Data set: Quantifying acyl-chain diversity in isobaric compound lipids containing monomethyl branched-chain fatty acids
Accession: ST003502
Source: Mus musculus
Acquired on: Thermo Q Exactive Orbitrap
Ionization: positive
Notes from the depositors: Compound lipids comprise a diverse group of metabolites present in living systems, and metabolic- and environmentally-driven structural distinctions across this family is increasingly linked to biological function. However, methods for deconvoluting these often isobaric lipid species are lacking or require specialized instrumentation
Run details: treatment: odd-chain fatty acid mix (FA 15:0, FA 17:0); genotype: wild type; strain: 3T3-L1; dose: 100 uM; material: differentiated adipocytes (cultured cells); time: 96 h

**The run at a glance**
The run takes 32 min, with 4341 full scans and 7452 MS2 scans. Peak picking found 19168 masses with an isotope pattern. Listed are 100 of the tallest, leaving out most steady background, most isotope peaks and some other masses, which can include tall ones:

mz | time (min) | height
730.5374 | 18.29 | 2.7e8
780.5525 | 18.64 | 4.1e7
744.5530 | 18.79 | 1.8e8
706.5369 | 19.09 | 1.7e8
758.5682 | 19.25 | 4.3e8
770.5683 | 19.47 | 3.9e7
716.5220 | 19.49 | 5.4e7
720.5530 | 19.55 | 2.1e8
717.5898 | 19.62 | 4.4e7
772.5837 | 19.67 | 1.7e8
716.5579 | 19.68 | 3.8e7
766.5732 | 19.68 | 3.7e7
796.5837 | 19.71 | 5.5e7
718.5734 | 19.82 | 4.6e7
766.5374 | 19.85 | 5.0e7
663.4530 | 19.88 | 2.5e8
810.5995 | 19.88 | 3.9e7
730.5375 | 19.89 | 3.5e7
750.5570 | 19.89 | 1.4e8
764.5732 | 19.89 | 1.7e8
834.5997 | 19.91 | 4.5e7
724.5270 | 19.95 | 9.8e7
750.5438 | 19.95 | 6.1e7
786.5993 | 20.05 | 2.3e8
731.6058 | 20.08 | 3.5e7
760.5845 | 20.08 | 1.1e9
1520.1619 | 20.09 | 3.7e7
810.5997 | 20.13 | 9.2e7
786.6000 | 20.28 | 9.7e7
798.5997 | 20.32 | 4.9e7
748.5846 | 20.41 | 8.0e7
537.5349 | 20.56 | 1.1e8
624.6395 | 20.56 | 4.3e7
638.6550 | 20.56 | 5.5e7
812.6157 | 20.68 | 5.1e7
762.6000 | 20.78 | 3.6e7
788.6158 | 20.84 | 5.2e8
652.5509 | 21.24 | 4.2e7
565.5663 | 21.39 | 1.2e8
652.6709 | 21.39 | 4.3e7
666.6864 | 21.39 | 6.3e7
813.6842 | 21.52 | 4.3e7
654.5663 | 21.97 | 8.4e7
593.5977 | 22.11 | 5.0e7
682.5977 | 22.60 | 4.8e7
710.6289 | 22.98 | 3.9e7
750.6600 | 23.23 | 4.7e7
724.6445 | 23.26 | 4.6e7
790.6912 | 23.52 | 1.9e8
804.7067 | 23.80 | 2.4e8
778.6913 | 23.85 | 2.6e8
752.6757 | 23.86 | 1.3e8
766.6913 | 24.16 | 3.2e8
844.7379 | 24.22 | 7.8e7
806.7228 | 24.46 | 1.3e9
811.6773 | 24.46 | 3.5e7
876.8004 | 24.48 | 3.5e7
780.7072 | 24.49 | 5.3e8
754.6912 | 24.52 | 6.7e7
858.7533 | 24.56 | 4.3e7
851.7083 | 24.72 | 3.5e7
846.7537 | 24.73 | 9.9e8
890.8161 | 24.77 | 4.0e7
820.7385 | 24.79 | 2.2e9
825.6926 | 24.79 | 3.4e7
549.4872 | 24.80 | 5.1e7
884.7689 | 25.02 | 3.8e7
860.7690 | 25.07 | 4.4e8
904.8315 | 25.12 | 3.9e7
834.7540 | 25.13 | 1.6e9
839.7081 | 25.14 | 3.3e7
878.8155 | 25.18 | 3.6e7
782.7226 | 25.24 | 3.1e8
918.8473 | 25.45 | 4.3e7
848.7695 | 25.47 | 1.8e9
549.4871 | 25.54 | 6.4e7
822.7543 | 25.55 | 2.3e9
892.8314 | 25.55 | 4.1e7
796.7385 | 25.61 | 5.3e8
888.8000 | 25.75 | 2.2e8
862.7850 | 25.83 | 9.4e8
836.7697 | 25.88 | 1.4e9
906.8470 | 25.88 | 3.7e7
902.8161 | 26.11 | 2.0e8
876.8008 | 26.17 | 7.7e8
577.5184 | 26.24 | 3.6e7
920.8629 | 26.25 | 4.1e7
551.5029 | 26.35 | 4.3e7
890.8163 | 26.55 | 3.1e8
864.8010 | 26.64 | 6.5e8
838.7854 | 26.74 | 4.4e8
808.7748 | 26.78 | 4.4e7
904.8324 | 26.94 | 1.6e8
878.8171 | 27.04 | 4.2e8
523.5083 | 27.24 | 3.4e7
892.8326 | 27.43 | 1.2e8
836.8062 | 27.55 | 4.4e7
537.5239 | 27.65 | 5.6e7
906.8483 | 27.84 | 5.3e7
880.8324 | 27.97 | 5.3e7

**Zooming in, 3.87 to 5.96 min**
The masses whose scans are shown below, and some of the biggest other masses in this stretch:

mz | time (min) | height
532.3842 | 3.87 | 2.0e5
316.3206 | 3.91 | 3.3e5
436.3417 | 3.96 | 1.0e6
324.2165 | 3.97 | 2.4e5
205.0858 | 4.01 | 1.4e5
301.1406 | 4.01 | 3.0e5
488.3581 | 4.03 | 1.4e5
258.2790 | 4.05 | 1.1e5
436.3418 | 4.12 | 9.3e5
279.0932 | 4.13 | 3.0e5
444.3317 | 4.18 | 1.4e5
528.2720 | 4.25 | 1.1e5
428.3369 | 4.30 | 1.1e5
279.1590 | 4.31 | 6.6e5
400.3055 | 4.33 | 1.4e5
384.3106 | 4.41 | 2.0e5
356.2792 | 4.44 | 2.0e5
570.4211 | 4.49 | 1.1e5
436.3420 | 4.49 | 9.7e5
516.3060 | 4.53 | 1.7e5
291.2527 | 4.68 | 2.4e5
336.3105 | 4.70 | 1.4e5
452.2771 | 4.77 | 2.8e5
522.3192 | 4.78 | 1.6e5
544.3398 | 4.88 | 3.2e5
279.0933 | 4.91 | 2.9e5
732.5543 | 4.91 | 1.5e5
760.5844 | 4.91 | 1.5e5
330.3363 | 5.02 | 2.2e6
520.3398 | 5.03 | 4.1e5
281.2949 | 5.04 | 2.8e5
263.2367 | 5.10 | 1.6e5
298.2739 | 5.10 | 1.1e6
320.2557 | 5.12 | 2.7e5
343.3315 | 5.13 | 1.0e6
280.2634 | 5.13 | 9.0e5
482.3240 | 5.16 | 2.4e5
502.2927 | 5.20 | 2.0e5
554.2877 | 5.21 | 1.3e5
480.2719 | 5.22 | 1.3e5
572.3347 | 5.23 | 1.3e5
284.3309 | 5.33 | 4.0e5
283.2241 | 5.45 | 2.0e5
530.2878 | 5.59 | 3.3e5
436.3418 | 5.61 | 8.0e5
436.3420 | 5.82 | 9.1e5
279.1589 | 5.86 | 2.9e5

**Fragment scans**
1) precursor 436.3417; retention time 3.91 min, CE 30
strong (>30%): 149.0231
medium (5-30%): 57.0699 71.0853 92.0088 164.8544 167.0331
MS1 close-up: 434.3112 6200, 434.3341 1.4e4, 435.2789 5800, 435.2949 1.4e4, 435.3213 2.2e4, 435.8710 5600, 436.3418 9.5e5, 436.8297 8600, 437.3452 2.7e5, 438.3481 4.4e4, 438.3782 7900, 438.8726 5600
Likely formula C26H42O4 ([M+NH4]+, ion C26H46NO4+). Likely class: Benzene and substituted derivatives.
Structure candidates for C26H42O4 [M+NH4]+, most likely first:
11% Dinonyl phthalate, CCCCCCCCCOC(=O)c1ccccc1C(=O)OCCCCCCCCC
5% Octyl decyl phthalate, CCCCCCCCCCOC(=O)c1ccccc1C(=O)OCCCCCCCC
4% 1-O-heptyl 2-O-undecyl benzene-1,2-dicarboxylate, CCCCCCCCCCCOC(=O)c1ccccc1C(=O)OCCCCCCC
3% bis(2-ethylheptyl) benzene-1,2-dicarboxylate, CCCCCC(CC)COC(=O)c1ccccc1C(=O)OCC(CC)CCCCC
77% not listed
Annotated peaks:
57.0699: C4H9+
71.0853: C5H11+
149.0231: C8H5O3+
167.0331: C8H7O4+

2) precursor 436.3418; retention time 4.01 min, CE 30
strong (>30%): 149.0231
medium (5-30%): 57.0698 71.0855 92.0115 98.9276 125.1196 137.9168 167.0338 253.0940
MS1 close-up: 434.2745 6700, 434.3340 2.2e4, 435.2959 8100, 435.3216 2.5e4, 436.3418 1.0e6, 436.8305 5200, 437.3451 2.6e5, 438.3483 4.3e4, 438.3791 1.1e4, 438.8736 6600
Likely formula C26H42O4 ([M+NH4]+, ion C26H46NO4+). Likely class: Benzene and substituted derivatives.
Structure candidates for C26H42O4 [M+NH4]+, most likely first:
11% Dinonyl phthalate, CCCCCCCCCOC(=O)c1ccccc1C(=O)OCCCCCCCCC
5% Octyl decyl phthalate, CCCCCCCCCCOC(=O)c1ccccc1C(=O)OCCCCCCCC
4% 1-O-heptyl 2-O-undecyl benzene-1,2-dicarboxylate, CCCCCCCCCCCOC(=O)c1ccccc1C(=O)OCCCCCCC
3% bis(2-ethylheptyl) benzene-1,2-dicarboxylate, CCCCCC(CC)COC(=O)c1ccccc1C(=O)OCC(CC)CCCCC
77% not listed
Annotated peaks:
57.0698: C4H9+
71.0855: C5H11+
149.0231: C8H5O3+
167.0338: C8H7O4+

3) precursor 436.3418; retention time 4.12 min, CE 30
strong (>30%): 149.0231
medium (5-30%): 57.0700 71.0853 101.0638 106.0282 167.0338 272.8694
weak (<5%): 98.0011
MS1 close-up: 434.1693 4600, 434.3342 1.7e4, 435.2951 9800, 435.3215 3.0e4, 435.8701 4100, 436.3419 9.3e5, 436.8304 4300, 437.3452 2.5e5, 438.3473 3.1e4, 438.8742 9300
Likely formula C26H42O4 ([M+NH4]+, ion C26H46NO4+). Likely class: Benzene and substituted derivatives.
Structure candidates for C26H42O4 [M+NH4]+, most likely first:
11% Dinonyl phthalate, CCCCCCCCCOC(=O)c1ccccc1C(=O)OCCCCCCCCC
5% Octyl decyl phthalate, CCCCCCCCCCOC(=O)c1ccccc1C(=O)OCCCCCCCC
4% 1-O-heptyl 2-O-undecyl benzene-1,2-dicarboxylate, CCCCCCCCCCCOC(=O)c1ccccc1C(=O)OCCCCCCC
3% bis(2-ethylheptyl) benzene-1,2-dicarboxylate, CCCCCC(CC)COC(=O)c1ccccc1C(=O)OCC(CC)CCCCC
77% not listed
Annotated peaks:
57.0700: C4H9+
71.0853: C5H11+
149.0231: C8H5O3+
167.0338: C8H7O4+

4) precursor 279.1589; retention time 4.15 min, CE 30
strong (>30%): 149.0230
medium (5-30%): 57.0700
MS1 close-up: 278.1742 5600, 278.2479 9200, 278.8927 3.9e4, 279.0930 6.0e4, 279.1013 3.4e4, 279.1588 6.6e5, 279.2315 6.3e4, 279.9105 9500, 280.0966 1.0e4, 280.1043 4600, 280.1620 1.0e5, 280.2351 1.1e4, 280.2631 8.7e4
[M+H]+ of C16H22O4; a weak lead is Dibutyl phthalate, CCCCOC(=O)c1ccccc1C(=O)OCCCC or something close to it. Likely class: Benzene and substituted derivatives.
Annotated peaks:
57.0700: C4H9+
149.0230: C8H5O3+

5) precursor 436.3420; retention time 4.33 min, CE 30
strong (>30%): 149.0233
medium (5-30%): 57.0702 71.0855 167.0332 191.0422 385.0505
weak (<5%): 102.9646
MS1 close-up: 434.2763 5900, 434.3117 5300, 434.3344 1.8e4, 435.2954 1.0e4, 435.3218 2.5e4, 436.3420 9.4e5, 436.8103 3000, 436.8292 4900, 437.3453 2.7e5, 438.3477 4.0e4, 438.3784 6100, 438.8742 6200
Likely formula C26H42O4 ([M+NH4]+, ion C26H46NO4+). Likely class: Benzene and substituted derivatives.
Structure candidates for C26H42O4 [M+NH4]+, most likely first:
11% Dinonyl phthalate, CCCCCCCCCOC(=O)c1ccccc1C(=O)OCCCCCCCCC
5% Octyl decyl phthalate, CCCCCCCCCCOC(=O)c1ccccc1C(=O)OCCCCCCCC
4% 1-O-heptyl 2-O-undecyl benzene-1,2-dicarboxylate, CCCCCCCCCCCOC(=O)c1ccccc1C(=O)OCCCCCCC
3% bis(2-ethylheptyl) benzene-1,2-dicarboxylate, CCCCCC(CC)COC(=O)c1ccccc1C(=O)OCC(CC)CCCCC
77% not listed
Annotated peaks:
57.0702: C4H9+
71.0855: C5H11+
149.0233: C8H5O3+
167.0332: C8H7O4+

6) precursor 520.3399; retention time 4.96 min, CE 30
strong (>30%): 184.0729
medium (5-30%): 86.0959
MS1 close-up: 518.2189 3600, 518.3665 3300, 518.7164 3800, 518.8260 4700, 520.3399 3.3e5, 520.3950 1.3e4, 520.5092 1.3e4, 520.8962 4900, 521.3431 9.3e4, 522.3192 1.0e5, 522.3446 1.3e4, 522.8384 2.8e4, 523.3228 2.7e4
Probably LPC 18:2, C26H50NO7P, as [M+H]+.
Annotated peaks:
86.0959: C5H12N+
184.0729: C5H15NO4P+

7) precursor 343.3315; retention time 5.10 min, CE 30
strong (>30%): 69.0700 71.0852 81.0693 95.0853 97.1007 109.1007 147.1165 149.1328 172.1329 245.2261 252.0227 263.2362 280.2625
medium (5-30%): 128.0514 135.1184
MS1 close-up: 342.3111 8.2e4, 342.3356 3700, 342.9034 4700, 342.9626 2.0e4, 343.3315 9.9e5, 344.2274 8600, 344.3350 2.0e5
Tentative composition C20H43N2O2+. A better scan would help confirm this.
Annotated peaks:
69.0700: C5H9+
71.0852: C5H11+
81.0693: C6H9+
95.0853: C7H11+
97.1007: C7H13+
109.1007: C8H13+
147.1165: C11H15+
149.1328: C11H17+
172.1329: C9H18NO2+
280.2625: C18H34NO+

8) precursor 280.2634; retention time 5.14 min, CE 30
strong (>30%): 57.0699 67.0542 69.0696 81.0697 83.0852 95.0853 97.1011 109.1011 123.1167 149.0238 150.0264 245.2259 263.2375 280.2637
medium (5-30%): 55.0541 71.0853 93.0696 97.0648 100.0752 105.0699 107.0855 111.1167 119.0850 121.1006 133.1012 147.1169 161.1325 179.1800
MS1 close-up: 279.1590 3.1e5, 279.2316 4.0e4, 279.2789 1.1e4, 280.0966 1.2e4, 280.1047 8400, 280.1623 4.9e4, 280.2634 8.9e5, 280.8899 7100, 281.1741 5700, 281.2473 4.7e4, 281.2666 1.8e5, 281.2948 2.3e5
Elutes with scan 7, which has this ion among its fragments, so it may be a piece broken off in the ion source. Without that clue: Tentatively the lipid FA 18:2 amide (C18H33NO, [M+H]+).
Annotated peaks:
55.0541: C4H7+
57.0699: C4H9+
67.0542: C5H7+
69.0696: C5H9+
71.0853: C5H11+
81.0697: C6H9+
83.0852: C6H11+
93.0696: C7H9+
95.0853: C7H11+
97.0648: C6H9O+
97.1011: C7H13+
100.0752: C5H10NO+
105.0699: C8H9+
107.0855: C8H11+
109.1011: C8H13+
111.1167: C8H15+
119.0850: C9H11+
121.1006: C9H13+
123.1167: C9H15+
133.1012: C10H13+
147.1169: C11H15+
245.2259: C18H29+ (loss of H2O + NH3)
280.2637: C18H34NO+ (precursor)

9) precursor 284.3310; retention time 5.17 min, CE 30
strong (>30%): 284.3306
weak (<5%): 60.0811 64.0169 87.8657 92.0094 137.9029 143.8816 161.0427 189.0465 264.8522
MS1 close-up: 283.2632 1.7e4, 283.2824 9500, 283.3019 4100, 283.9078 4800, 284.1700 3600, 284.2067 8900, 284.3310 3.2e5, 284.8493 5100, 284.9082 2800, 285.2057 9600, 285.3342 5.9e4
Tentative composition C19H42N+.

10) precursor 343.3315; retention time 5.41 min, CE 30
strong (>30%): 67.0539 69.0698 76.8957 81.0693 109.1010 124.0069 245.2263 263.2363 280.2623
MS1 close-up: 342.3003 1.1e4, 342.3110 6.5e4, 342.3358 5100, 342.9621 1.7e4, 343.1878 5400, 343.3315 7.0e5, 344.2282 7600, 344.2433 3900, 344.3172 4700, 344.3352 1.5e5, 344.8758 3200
Tentative composition C20H43N2O2+. A better scan would help confirm this. Much of the strong signal is not assigned to this ion.

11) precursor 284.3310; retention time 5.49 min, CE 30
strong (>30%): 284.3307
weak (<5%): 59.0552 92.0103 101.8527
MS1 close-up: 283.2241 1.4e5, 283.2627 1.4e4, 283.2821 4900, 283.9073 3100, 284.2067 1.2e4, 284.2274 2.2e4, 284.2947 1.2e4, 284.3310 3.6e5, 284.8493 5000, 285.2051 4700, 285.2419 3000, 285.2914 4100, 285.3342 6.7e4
Tentative composition C19H42N+.

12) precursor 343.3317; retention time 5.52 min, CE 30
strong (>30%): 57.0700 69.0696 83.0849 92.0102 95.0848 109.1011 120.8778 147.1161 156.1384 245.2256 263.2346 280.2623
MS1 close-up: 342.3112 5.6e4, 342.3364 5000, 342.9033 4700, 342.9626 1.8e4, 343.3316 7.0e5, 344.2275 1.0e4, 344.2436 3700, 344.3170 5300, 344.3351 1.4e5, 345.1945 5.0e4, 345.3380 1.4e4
Tentative composition C20H43N2O2+. A better scan would help confirm this.
Annotated peaks:
57.0700: C4H9+
69.0696: C5H9+
83.0849: C6H11+
95.0848: C7H11+
109.1011: C8H13+
147.1161: C11H15+
156.1384: C9H18NO+
280.2623: C18H34NO+

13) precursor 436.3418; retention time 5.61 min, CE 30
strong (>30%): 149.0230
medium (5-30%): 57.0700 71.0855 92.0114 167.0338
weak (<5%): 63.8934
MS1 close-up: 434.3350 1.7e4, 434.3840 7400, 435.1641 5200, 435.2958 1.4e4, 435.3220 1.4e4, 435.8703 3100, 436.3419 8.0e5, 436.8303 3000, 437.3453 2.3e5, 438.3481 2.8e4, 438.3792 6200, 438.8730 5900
Likely formula C26H42O4 ([M+NH4]+, ion C26H46NO4+). Likely class: Benzene and substituted derivatives.
Structure candidates for C26H42O4 [M+NH4]+, most likely first:
11% Dinonyl phthalate, CCCCCCCCCOC(=O)c1ccccc1C(=O)OCCCCCCCCC
5% Octyl decyl phthalate, CCCCCCCCCCOC(=O)c1ccccc1C(=O)OCCCCCCCC
4% 1-O-heptyl 2-O-undecyl benzene-1,2-dicarboxylate, CCCCCCCCCCCOC(=O)c1ccccc1C(=O)OCCCCCCC
3% bis(2-ethylheptyl) benzene-1,2-dicarboxylate, CCCCCC(CC)COC(=O)c1ccccc1C(=O)OCC(CC)CCCCC
77% not listed
Annotated peaks:
57.0700: C4H9+
71.0855: C5H11+
149.0230: C8H5O3+
167.0338: C8H7O4+

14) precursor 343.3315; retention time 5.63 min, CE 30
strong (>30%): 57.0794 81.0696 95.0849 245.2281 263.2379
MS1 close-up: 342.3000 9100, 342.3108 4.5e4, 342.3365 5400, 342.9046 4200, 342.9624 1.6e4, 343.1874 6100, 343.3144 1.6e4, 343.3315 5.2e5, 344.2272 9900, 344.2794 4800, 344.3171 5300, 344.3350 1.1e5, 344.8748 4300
Tentative composition C20H43N2O2+. Much of the strong signal is not assigned to this ion.

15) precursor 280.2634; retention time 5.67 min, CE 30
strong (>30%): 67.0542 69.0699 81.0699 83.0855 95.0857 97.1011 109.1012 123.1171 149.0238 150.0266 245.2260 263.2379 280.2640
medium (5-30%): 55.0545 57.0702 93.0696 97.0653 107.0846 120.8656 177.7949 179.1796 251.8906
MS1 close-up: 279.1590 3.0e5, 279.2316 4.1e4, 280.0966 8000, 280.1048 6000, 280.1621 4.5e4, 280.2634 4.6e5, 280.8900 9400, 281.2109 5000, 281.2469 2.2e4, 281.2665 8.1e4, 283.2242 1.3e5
This mass peaks at the same time as that of scan 7, whose fragments include this mass, so it may be a piece broken off in the ion source. From this scan alone: The ion is C18H34NO+.
Annotated peaks:
55.0545: C4H7+
57.0702: C4H9+
67.0542: C5H7+
69.0699: C5H9+
81.0699: C6H9+
83.0855: C6H11+
93.0696: C7H9+
95.0857: C7H11+
97.0653: C6H9O+
97.1011: C7H13+
107.0846: C8H11+
109.1012: C8H13+
123.1171: C9H15+
179.1796: C13H23+
245.2260: C18H29+ (loss of H2O + NH3)
280.2640: C18H34NO+ (precursor)

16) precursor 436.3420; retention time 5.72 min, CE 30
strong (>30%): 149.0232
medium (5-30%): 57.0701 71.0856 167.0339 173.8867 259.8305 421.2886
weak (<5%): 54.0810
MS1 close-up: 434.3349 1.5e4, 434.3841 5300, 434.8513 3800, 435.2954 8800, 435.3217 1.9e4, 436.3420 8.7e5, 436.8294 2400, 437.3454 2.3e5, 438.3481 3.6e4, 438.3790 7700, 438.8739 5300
Likely formula C26H42O4 ([M+NH4]+, ion C26H46NO4+). Likely class: Benzene and substituted derivatives.
Structure candidates for C26H42O4 [M+NH4]+, most likely first:
11% Dinonyl phthalate, CCCCCCCCCOC(=O)c1ccccc1C(=O)OCCCCCCCCC
5% Octyl decyl phthalate, CCCCCCCCCCOC(=O)c1ccccc1C(=O)OCCCCCCCC
4% 1-O-heptyl 2-O-undecyl benzene-1,2-dicarboxylate, CCCCCCCCCCCOC(=O)c1ccccc1C(=O)OCCCCCCC
3% bis(2-ethylheptyl) benzene-1,2-dicarboxylate, CCCCCC(CC)COC(=O)c1ccccc1C(=O)OCC(CC)CCCCC
77% not listed
Annotated peaks:
57.0701: C4H9+
71.0856: C5H11+
149.0232: C8H5O3+
167.0339: C8H7O4+

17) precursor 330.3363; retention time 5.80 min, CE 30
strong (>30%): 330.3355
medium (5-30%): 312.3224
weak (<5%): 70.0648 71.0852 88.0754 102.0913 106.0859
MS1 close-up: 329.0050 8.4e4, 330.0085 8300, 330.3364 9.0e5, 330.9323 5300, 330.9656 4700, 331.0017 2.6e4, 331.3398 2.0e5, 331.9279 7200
The ion is C20H44NO2+. Likely class: Fatty Acyls.
Annotated peaks:
71.0852: C5H11+
330.3355: C20H44NO2+ (precursor)

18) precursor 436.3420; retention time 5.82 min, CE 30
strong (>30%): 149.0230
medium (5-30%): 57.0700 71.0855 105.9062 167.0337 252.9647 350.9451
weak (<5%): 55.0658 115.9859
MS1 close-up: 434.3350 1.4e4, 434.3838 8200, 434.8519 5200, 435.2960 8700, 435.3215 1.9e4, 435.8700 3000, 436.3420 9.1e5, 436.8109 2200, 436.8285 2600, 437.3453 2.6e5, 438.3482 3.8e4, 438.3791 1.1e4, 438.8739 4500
Likely formula C26H42O4 ([M+NH4]+, ion C26H46NO4+). Likely class: Benzene and substituted derivatives.
Structure candidates for C26H42O4 [M+NH4]+, most likely first:
11% Dinonyl phthalate, CCCCCCCCCOC(=O)c1ccccc1C(=O)OCCCCCCCCC
5% Octyl decyl phthalate, CCCCCCCCCCOC(=O)c1ccccc1C(=O)OCCCCCCCC
4% 1-O-heptyl 2-O-undecyl benzene-1,2-dicarboxylate, CCCCCCCCCCCOC(=O)c1ccccc1C(=O)OCCCCCCC
3% bis(2-ethylheptyl) benzene-1,2-dicarboxylate, CCCCCC(CC)COC(=O)c1ccccc1C(=O)OCC(CC)CCCCC
77% not listed
Annotated peaks:
57.0700: C4H9+
71.0855: C5H11+
149.0230: C8H5O3+
167.0337: C8H7O4+

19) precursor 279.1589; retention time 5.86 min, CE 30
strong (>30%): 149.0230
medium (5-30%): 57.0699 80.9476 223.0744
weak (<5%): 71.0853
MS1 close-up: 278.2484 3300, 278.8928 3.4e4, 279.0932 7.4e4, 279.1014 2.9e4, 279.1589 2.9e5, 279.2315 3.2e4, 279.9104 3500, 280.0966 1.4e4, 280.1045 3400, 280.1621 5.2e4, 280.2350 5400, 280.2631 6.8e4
Likely formula C16H22O4 ([M+H]+, ion C16H23O4+). Likely class: Benzene and substituted derivatives.
Annotated peaks:
57.0699: C4H9+
71.0853: C5H11+
149.0230: C8H5O3+

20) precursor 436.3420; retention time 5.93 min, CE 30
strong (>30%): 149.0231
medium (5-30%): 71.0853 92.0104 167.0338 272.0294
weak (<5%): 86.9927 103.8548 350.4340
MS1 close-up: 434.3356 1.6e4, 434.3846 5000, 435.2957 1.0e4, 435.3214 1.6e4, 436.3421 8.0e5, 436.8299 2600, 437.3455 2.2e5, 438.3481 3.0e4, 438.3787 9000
Likely formula C26H42O4 ([M+NH4]+, ion C26H46NO4+). Likely class: Benzene and substituted derivatives.
Structure candidates for C26H42O4 [M+NH4]+, most likely first:
11% Dinonyl phthalate, CCCCCCCCCOC(=O)c1ccccc1C(=O)OCCCCCCCCC
5% Octyl decyl phthalate, CCCCCCCCCCOC(=O)c1ccccc1C(=O)OCCCCCCCC
4% 1-O-heptyl 2-O-undecyl benzene-1,2-dicarboxylate, CCCCCCCCCCCOC(=O)c1ccccc1C(=O)OCCCCCCC
3% bis(2-ethylheptyl) benzene-1,2-dicarboxylate, CCCCCC(CC)COC(=O)c1ccccc1C(=O)OCC(CC)CCCCC
77% not listed
Annotated peaks:
71.0853: C5H11+
149.0231: C8H5O3+
167.0338: C8H7O4+

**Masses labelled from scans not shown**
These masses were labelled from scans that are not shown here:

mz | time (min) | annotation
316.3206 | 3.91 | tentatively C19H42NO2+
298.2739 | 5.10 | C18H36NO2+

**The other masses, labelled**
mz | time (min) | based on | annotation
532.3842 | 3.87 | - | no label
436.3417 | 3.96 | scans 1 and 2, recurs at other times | probably C26H42O4 [M+NH4]+ (perhaps background, or a peak's tail)
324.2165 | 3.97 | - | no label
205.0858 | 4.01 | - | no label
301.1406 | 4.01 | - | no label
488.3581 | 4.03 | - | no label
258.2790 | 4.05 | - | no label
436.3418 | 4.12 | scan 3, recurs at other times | probably C26H42O4 [M+NH4]+ (perhaps background, or a peak's tail)
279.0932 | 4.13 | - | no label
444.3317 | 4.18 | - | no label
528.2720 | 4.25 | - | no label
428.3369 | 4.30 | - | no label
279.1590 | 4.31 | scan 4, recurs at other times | tentatively Dibutyl phthalate or an isomer, C16H22O4 [M+H]+, usually a lab contaminant (perhaps background, or a peak's tail)
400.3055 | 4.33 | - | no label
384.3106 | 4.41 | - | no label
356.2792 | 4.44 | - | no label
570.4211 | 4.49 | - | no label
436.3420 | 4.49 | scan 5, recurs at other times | probably C26H42O4 [M+NH4]+ (perhaps background, or a peak's tail)
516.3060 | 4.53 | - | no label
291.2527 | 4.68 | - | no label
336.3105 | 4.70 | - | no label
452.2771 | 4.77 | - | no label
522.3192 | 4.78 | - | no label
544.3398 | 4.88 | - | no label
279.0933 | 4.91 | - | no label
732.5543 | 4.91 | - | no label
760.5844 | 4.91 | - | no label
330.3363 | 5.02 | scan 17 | C20H44NO2+
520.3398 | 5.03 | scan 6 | likely LPC 18:2, C26H50NO7P [M+H]+
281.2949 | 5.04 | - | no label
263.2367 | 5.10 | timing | probably [M+H-NH3]+ of the molecule that gives 280.2634 (tentatively FA 18:2 amide)
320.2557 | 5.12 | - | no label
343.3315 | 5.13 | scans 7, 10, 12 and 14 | tentatively C20H43N2O2+
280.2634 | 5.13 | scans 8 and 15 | tentatively FA 18:2 amide, C18H33NO [M+H]+
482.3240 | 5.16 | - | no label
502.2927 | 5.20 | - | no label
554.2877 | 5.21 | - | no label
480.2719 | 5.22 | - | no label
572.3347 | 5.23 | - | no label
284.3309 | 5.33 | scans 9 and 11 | tentatively C19H42N+
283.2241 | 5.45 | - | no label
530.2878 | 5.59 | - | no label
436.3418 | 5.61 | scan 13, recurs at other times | probably C26H42O4 [M+NH4]+ (perhaps background, or a peak's tail)
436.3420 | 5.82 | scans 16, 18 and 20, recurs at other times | probably C26H42O4 [M+NH4]+ (perhaps background, or a peak's tail)
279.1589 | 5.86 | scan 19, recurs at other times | probably C16H22O4 [M+H]+ (perhaps background, or a peak's tail)

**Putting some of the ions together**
- At 5.13 min, 2 masses probably come from one molecule, tentatively FA 18:2 amide (C18H33NO): 280.2634 [M+H]+ and 263.2367 [M+H-NH3]+.